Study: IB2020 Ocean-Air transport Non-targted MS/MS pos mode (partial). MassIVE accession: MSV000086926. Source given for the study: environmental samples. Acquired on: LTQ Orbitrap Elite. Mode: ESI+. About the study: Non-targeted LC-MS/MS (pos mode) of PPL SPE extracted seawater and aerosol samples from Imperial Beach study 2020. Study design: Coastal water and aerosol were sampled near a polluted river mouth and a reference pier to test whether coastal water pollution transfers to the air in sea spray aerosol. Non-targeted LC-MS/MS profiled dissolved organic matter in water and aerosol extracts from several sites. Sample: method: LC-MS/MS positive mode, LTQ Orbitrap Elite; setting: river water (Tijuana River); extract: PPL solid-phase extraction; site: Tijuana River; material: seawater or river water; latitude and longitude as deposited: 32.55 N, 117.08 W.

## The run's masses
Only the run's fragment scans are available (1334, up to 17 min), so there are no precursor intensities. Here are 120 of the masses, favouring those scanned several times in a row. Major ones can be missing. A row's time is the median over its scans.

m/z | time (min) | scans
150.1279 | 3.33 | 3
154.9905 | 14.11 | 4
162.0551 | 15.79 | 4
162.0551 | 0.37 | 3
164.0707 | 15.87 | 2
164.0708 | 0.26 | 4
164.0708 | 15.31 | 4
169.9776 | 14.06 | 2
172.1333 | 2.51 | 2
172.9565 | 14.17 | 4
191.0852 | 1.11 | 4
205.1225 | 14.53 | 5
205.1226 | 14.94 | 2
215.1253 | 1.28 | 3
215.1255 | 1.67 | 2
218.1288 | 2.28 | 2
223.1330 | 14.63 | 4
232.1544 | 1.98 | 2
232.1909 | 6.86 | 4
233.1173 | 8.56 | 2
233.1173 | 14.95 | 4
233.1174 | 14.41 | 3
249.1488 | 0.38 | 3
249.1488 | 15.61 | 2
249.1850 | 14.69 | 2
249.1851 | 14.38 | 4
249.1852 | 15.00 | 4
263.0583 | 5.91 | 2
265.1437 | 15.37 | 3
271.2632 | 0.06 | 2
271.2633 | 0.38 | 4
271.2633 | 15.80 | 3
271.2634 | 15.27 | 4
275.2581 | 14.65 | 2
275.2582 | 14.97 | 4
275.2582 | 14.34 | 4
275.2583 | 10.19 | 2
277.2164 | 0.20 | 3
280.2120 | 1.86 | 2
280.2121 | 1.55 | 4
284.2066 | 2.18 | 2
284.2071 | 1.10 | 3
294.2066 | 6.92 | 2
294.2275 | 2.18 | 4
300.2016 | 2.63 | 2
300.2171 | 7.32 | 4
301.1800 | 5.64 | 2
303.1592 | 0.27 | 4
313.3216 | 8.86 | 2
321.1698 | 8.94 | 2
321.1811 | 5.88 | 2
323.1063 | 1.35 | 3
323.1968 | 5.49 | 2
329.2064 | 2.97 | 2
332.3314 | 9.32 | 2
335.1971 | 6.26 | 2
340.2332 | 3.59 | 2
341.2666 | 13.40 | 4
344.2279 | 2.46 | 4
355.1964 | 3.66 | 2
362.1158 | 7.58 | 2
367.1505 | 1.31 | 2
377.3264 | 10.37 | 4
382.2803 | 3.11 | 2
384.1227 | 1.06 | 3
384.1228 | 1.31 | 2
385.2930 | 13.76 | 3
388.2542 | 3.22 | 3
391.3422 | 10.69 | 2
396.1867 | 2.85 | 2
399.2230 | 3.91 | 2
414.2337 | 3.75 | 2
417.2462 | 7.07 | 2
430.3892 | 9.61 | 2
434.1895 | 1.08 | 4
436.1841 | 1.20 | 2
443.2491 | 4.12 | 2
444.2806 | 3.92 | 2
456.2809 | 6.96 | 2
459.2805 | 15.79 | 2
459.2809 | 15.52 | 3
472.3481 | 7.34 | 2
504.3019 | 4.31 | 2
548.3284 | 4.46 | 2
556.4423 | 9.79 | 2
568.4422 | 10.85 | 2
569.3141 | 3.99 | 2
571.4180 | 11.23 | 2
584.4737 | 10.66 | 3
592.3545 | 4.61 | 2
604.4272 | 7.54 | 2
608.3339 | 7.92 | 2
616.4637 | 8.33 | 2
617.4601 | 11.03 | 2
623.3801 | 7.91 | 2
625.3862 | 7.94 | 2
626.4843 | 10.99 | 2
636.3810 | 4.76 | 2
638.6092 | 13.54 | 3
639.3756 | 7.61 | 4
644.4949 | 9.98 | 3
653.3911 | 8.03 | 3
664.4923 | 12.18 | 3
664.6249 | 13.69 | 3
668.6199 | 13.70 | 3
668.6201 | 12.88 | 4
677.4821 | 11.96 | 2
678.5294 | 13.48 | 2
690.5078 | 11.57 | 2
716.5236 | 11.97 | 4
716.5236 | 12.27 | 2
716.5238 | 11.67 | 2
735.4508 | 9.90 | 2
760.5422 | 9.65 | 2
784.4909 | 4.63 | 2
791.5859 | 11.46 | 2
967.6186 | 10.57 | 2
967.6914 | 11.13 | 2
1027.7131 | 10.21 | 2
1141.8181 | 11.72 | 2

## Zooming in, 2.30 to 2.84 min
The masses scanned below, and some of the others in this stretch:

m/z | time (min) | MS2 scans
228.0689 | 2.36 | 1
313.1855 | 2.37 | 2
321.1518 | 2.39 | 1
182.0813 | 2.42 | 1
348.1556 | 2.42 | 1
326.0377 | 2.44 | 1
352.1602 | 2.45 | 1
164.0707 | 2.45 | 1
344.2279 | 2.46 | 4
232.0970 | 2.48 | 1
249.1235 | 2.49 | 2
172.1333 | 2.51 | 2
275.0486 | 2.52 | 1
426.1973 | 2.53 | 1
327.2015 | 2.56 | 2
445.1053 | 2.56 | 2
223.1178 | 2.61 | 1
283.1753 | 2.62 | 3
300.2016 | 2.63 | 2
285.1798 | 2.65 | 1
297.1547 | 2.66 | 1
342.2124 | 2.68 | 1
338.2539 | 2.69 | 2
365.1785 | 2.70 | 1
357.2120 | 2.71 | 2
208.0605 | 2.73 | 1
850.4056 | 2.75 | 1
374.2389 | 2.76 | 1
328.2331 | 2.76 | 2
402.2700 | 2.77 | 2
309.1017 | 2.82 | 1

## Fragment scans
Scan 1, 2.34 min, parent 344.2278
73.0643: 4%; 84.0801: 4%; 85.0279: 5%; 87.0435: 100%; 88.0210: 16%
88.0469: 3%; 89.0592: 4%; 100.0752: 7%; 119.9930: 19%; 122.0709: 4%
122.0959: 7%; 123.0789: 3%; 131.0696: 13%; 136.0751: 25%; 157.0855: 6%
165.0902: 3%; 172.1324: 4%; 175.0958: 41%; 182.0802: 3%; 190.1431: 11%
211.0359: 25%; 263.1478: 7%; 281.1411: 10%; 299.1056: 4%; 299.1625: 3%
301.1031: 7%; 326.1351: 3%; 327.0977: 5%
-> The ion is C14H34NO8+. This scan alone may not settle the call. Estimated probability 0.94.
Annotated peaks:
  263.1478 = C12H23O6+
  175.0958 = C8H15O4+
  157.0855 = C8H13O3+
  131.0696 = C6H11O3+
  87.0435 = C4H7O2+
  85.0279 = C4H5O2+
  73.0643 = C4H9O+

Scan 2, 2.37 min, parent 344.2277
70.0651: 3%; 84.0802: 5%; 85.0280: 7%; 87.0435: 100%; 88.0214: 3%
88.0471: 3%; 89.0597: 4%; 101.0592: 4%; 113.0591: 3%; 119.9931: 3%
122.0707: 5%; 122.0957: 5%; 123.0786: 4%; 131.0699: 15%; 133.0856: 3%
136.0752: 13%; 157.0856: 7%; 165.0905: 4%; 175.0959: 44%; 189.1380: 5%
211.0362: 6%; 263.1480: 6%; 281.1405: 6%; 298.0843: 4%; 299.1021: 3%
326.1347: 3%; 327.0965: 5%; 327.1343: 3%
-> [M+NH4]+ of C14H30O8, probably heptaethylene glycol, OCCOCCOCCOCCOCCOCCOCCO. Estimated probability 0.77.
Possible structures for C14H30O8 [M+NH4]+ (probability):
  heptaethylene glycol, OCCOCCOCCOCCOCCOCCOCCO: 0.77
  something else: 0.23
Annotated peaks:
  263.1480 = C12H23O6+
  175.0959 = C8H15O4+
  157.0856 = C8H13O3+
  131.0699 = C6H11O3+
  87.0435 = C4H7O2+
  85.0280 = C4H5O2+

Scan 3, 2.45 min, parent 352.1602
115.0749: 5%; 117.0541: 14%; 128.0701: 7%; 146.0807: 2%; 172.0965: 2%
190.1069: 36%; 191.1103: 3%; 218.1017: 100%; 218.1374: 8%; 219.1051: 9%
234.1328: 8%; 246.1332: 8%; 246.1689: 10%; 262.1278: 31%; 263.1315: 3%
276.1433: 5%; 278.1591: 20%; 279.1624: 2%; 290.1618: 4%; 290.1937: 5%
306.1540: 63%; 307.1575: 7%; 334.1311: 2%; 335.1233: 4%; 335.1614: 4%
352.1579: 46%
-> Likely formula C14H25NO9 ([M+H]+, ion C14H26NO9+). Estimated probability 0.81.
Annotated peaks:
  352.1579 = C14H26NO9+ (precursor)
  306.1540 = C13H24NO7+
  278.1591 = C12H24NO6+
  276.1433 = C12H22NO6+
  262.1278 = C11H20NO6+
  246.1689 = C12H24NO4+
  246.1332 = C11H20NO5+
  234.1328 = C10H20NO5+
  218.1374 = C10H20NO4+
  218.1017 = C9H16NO5+
  190.1069 = C8H16NO4+
  128.0701 = C6H10NO2+
  117.0541 = C5H9O3+
  115.0749 = C6H11O2+

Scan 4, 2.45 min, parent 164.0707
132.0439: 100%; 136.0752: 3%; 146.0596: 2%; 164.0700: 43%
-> The ion is C9H10NO2+. Estimated probability 1.00.
Annotated peaks:
  164.0700 = C9H10NO2+ (precursor)
  132.0439 = C8H6NO+

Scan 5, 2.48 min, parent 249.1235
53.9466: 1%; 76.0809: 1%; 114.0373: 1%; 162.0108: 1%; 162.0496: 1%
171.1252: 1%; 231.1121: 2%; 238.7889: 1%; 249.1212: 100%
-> Best ion formula, uncertain: C13H17N2O3+.

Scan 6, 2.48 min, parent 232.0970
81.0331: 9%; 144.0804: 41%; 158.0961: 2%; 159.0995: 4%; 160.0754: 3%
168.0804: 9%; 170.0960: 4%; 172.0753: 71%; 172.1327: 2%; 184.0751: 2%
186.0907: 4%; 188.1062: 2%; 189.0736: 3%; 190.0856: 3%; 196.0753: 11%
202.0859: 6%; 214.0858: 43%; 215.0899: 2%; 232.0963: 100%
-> The ion is C13H14NO3+. Estimated probability 0.99.
Annotated peaks:
  232.0963 = C13H14NO3+ (precursor)
  214.0858 = C13H12NO2+
  202.0859 = C12H12NO2+
  196.0753 = C13H10NO+
  190.0856 = C11H12NO2+
  186.0907 = C12H12NO+
  172.0753 = C11H10NO+
  170.0960 = C12H12N+
  168.0804 = C12H10N+
  144.0804 = C10H10N+
  81.0331 = C5H5O+

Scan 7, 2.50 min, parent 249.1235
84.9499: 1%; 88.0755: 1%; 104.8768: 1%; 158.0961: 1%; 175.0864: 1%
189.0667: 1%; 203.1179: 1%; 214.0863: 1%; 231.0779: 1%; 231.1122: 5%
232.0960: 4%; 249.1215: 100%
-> The ion is C13H17N2O3+. Estimated probability 1.00.
Annotated peaks:
  249.1215 = C13H17N2O3+ (precursor)
  232.0960 = C13H14NO3+
  231.1122 = C13H15N2O2+
  214.0863 = C13H12NO2+
  203.1179 = C12H15N2O+
  175.0864 = C10H11N2O+
  158.0961 = C11H12N+
  88.0755 = C4H10NO+

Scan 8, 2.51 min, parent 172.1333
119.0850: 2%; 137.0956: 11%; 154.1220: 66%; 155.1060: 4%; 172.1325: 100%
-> gabapentin, C9H17NO2, [M+H]+, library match (level 2). SMILES NCC1(CC(=O)O)CCCCC1.
Annotated peaks:
  172.1325 = C9H18NO2+ (precursor)
  155.1060 = C9H15O2+
  154.1220 = C9H16NO+
  137.0956 = C9H13O+
  119.0850 = C9H11+

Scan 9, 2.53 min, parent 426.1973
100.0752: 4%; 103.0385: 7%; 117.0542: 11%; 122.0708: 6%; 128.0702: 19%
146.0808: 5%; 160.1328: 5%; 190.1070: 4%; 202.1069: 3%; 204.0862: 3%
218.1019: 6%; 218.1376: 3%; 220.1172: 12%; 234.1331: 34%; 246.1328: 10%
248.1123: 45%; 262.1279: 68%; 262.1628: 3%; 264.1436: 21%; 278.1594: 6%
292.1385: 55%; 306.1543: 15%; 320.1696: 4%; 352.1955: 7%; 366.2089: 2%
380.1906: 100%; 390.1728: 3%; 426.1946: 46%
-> The ion is C17H32NO11+. Estimated probability 0.93.
Annotated peaks:
  426.1946 = C17H32NO11+ (precursor)
  380.1906 = C16H30NO9+
  352.1955 = C15H30NO8+
  320.1696 = C14H26NO7+
  306.1543 = C13H24NO7+
  292.1385 = C12H22NO7+
  278.1594 = C12H24NO6+
  264.1436 = C11H22NO6+
  262.1279 = C11H20NO6+
  248.1123 = C10H18NO6+
  246.1328 = C11H20NO5+
  234.1331 = C10H20NO5+
  220.1172 = C9H18NO5+
  218.1019 = C9H16NO5+
  160.1328 = C8H18NO2+
  146.0808 = C6H12NO3+
  128.0702 = C6H10NO2+
  117.0542 = C5H9O3+
  103.0385 = C4H7O3+

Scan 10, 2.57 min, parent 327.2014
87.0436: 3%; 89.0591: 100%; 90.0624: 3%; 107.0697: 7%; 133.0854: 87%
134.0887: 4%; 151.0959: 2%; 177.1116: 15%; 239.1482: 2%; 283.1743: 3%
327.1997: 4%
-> The ion is C14H31O8+. Estimated probability 1.00.
Annotated peaks:
  327.1997 = C14H31O8+ (precursor)
  177.1116 = C8H17O4+
  133.0854 = C6H13O3+
  107.0697 = C4H11O3+
  89.0591 = C4H9O2+

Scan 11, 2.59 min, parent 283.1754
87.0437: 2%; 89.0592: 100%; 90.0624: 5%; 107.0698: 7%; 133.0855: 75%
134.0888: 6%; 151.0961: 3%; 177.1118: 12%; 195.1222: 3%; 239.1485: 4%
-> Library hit: Hexaethylene glycol; C12H26O7; [M+H]+; OCCOCCOCCOCCOCCOCCO.
Annotated peaks:
  239.1485 = C10H23O6+
  195.1222 = C8H19O5+ (piece *OCCOCCOCCOCCO)
  177.1118 = C8H17O4+ (piece *CCOCCOCCOCCO)
  151.0961 = C6H15O4+ (piece *OCCOCCOCCO)
  133.0855 = C6H13O3+ (piece *CCOCCOCCO)
  89.0592 = C4H9O2+ (piece *CCOCCO)
  87.0437 = C4H7O2+

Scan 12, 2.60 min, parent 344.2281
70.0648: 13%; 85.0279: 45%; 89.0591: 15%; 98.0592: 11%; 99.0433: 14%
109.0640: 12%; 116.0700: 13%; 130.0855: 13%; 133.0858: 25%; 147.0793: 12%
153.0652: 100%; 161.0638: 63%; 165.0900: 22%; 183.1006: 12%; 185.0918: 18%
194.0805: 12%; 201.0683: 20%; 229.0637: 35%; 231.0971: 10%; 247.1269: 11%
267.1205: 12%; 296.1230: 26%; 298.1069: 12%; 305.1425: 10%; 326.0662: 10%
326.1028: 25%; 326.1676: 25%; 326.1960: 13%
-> The ion is C14H34NO8+. This scan alone may not settle the call.

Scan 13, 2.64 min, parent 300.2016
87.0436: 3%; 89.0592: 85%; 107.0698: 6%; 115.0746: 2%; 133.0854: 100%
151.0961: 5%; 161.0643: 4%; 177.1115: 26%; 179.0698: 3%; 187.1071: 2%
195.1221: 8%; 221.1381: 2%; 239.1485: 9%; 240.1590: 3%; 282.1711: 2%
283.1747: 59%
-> C12H26O7, seen as [M+NH4]+; assigned to Hexaethylene glycol, OCCOCCOCCOCCOCCOCCO. Estimated probability 0.93.
Possible structures for C12H26O7 [M+NH4]+ (probability):
  Hexaethylene glycol, OCCOCCOCCOCCOCCOCCO: 0.93
  something else: 0.07
Annotated peaks:
  283.1747 = C12H27O7+
  239.1485 = C10H23O6+ (piece *OCCOCCOCCOCCOCCO)
  195.1221 = C8H19O5+ (piece *OCCOCCOCCOCCO)
  151.0961 = C6H15O4+ (piece *OCCOCCOCCO)
  133.0854 = C6H13O3+ (piece *CCOCCOCCO)
  107.0698 = C4H11O3+ (piece *OCCOCCO)
  89.0592 = C4H9O2+ (piece *CCOCCO)

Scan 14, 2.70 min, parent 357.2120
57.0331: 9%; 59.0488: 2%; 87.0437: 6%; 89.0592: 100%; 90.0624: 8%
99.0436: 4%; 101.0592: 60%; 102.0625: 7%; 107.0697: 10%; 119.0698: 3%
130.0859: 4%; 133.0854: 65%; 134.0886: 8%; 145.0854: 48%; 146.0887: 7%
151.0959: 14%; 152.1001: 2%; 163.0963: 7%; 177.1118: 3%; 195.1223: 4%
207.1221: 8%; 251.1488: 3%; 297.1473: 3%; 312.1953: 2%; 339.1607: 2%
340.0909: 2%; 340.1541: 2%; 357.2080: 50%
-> Likely formula C15H32O9 ([M+H]+, ion C15H33O9+). Estimated probability 0.99.
Possible structures for C15H32O9 [M+H]+ (probability):
  1,3-bis[2-[2-(2-hydroxyethoxy)ethoxy]ethoxy]propan-2-ol, OCCOCCOCCOCC(O)COCCOCCOCCO: 0.10
  OCCOCCOCCOCCOCC(O)COCCOCCO (in silico): 0.07
  something else: 0.83
Annotated peaks:
  357.2080 = C15H33O9+ (precursor)
  207.1221 = C9H19O5+
  163.0963 = C7H15O4+
  151.0959 = C6H15O4+
  145.0854 = C7H13O3+
  133.0854 = C6H13O3+
  107.0697 = C4H11O3+
  101.0592 = C5H9O2+
  89.0592 = C4H9O2+
  87.0437 = C4H7O2+
  57.0331 = C3H5O+

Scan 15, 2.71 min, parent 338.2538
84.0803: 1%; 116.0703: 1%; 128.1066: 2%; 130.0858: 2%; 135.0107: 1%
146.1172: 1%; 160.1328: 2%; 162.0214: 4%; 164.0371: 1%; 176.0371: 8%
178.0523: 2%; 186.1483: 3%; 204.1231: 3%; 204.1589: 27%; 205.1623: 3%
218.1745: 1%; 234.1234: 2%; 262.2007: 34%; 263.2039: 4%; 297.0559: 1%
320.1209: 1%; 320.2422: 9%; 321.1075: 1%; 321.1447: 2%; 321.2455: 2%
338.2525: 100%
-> Likely formula C16H35NO6 ([M+H]+, ion C16H36NO6+). Estimated probability 0.90.
Annotated peaks:
  338.2525 = C16H36NO6+ (precursor)
  320.2422 = C16H34NO5+
  262.2007 = C13H28NO4+
  204.1589 = C10H22NO3+
  160.1328 = C8H18NO2+
  130.0858 = C6H12NO2+
  128.1066 = C7H14NO+

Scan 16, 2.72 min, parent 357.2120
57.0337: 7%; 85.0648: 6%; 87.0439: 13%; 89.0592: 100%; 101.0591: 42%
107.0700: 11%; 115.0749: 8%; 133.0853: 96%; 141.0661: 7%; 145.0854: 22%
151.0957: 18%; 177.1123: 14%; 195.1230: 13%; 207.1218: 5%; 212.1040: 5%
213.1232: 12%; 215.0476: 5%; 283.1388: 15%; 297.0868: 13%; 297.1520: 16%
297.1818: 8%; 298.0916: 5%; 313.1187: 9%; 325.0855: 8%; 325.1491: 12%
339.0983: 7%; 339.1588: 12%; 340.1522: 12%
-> By mass alone: 151.0957 C6H15O4+, 145.0854 C7H13O3+, 133.0853 C6H13O3+, 115.0749 C6H11O2+, 107.0700 C4H11O3+, 101.0591 C5H9O2+, 89.0592 C4H9O2+, 87.0439 C4H7O2+, 85.0648 C5H9O+, 57.0337 C3H5O+. Commonly read as 133.0853 (polyethylene glycol unit), 89.0592 (polyethylene glycol unit), though other structures fit. Formula candidates: C15H33O9+, score 0.47.

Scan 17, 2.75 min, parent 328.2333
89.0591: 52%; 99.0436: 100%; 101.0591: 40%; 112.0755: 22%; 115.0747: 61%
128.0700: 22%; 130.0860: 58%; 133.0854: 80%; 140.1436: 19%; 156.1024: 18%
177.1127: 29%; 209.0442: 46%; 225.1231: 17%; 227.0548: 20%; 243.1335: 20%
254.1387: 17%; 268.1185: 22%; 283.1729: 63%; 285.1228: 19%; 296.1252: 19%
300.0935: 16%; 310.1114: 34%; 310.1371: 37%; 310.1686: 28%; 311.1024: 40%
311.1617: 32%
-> Best ion formula, uncertain: C14H34NO7+. This scan alone may not settle the call.

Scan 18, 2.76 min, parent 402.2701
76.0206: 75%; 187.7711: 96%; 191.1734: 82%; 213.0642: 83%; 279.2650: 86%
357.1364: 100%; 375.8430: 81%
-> Best ion formula, uncertain: C17H40NO9+. This scan alone may not settle the call.

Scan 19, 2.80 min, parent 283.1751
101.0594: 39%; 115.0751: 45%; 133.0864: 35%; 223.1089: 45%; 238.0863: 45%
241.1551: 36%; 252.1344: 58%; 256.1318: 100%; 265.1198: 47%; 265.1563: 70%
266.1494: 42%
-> The ion is C12H27O7+. This scan alone may not settle the call.

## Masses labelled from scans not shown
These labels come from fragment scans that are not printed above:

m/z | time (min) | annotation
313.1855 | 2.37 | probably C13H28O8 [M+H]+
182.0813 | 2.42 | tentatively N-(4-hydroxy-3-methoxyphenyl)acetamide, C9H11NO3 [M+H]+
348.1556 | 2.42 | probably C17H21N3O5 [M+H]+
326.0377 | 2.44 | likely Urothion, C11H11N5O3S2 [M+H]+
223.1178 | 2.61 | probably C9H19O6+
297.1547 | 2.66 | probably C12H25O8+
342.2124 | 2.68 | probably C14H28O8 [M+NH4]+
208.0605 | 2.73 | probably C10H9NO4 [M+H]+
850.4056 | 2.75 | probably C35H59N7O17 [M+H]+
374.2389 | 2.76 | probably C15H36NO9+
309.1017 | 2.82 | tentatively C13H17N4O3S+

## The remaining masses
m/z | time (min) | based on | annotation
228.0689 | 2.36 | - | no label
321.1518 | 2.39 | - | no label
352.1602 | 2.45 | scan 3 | probably C14H25NO9 [M+H]+
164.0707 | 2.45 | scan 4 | C9H10NO2+
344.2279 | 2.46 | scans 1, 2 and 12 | likely heptaethylene glycol, C14H30O8 [M+NH4]+, usually a lab contaminant
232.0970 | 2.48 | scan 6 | C13H14NO3+
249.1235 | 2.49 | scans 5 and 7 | tentatively C13H17N2O3+
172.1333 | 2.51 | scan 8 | putatively gabapentin, C9H17NO2 [M+H]+
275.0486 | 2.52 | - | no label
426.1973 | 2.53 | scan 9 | C17H32NO11+
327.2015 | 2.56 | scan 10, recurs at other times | C14H31O8+ (perhaps background, or a peak's tail)
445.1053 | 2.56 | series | probably a PEG-type polymer or detergent, in a series 44.026 Da apart in neutral mass
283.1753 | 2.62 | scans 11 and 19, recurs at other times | putatively Hexaethylene glycol, C12H26O7 [M+H]+, usually a lab contaminant (perhaps background, or a peak's tail)
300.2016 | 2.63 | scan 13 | Hexaethylene glycol, C12H26O7 [M+NH4]+, usually a lab contaminant
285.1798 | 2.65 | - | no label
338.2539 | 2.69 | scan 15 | probably C16H35NO6 [M+H]+
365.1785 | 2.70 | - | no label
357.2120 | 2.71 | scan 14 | probably C15H32O9 [M+H]+
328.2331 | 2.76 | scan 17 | tentatively C14H34NO7+, in a PEG-type series, so probably a contaminant
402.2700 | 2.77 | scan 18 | tentatively C17H40NO9+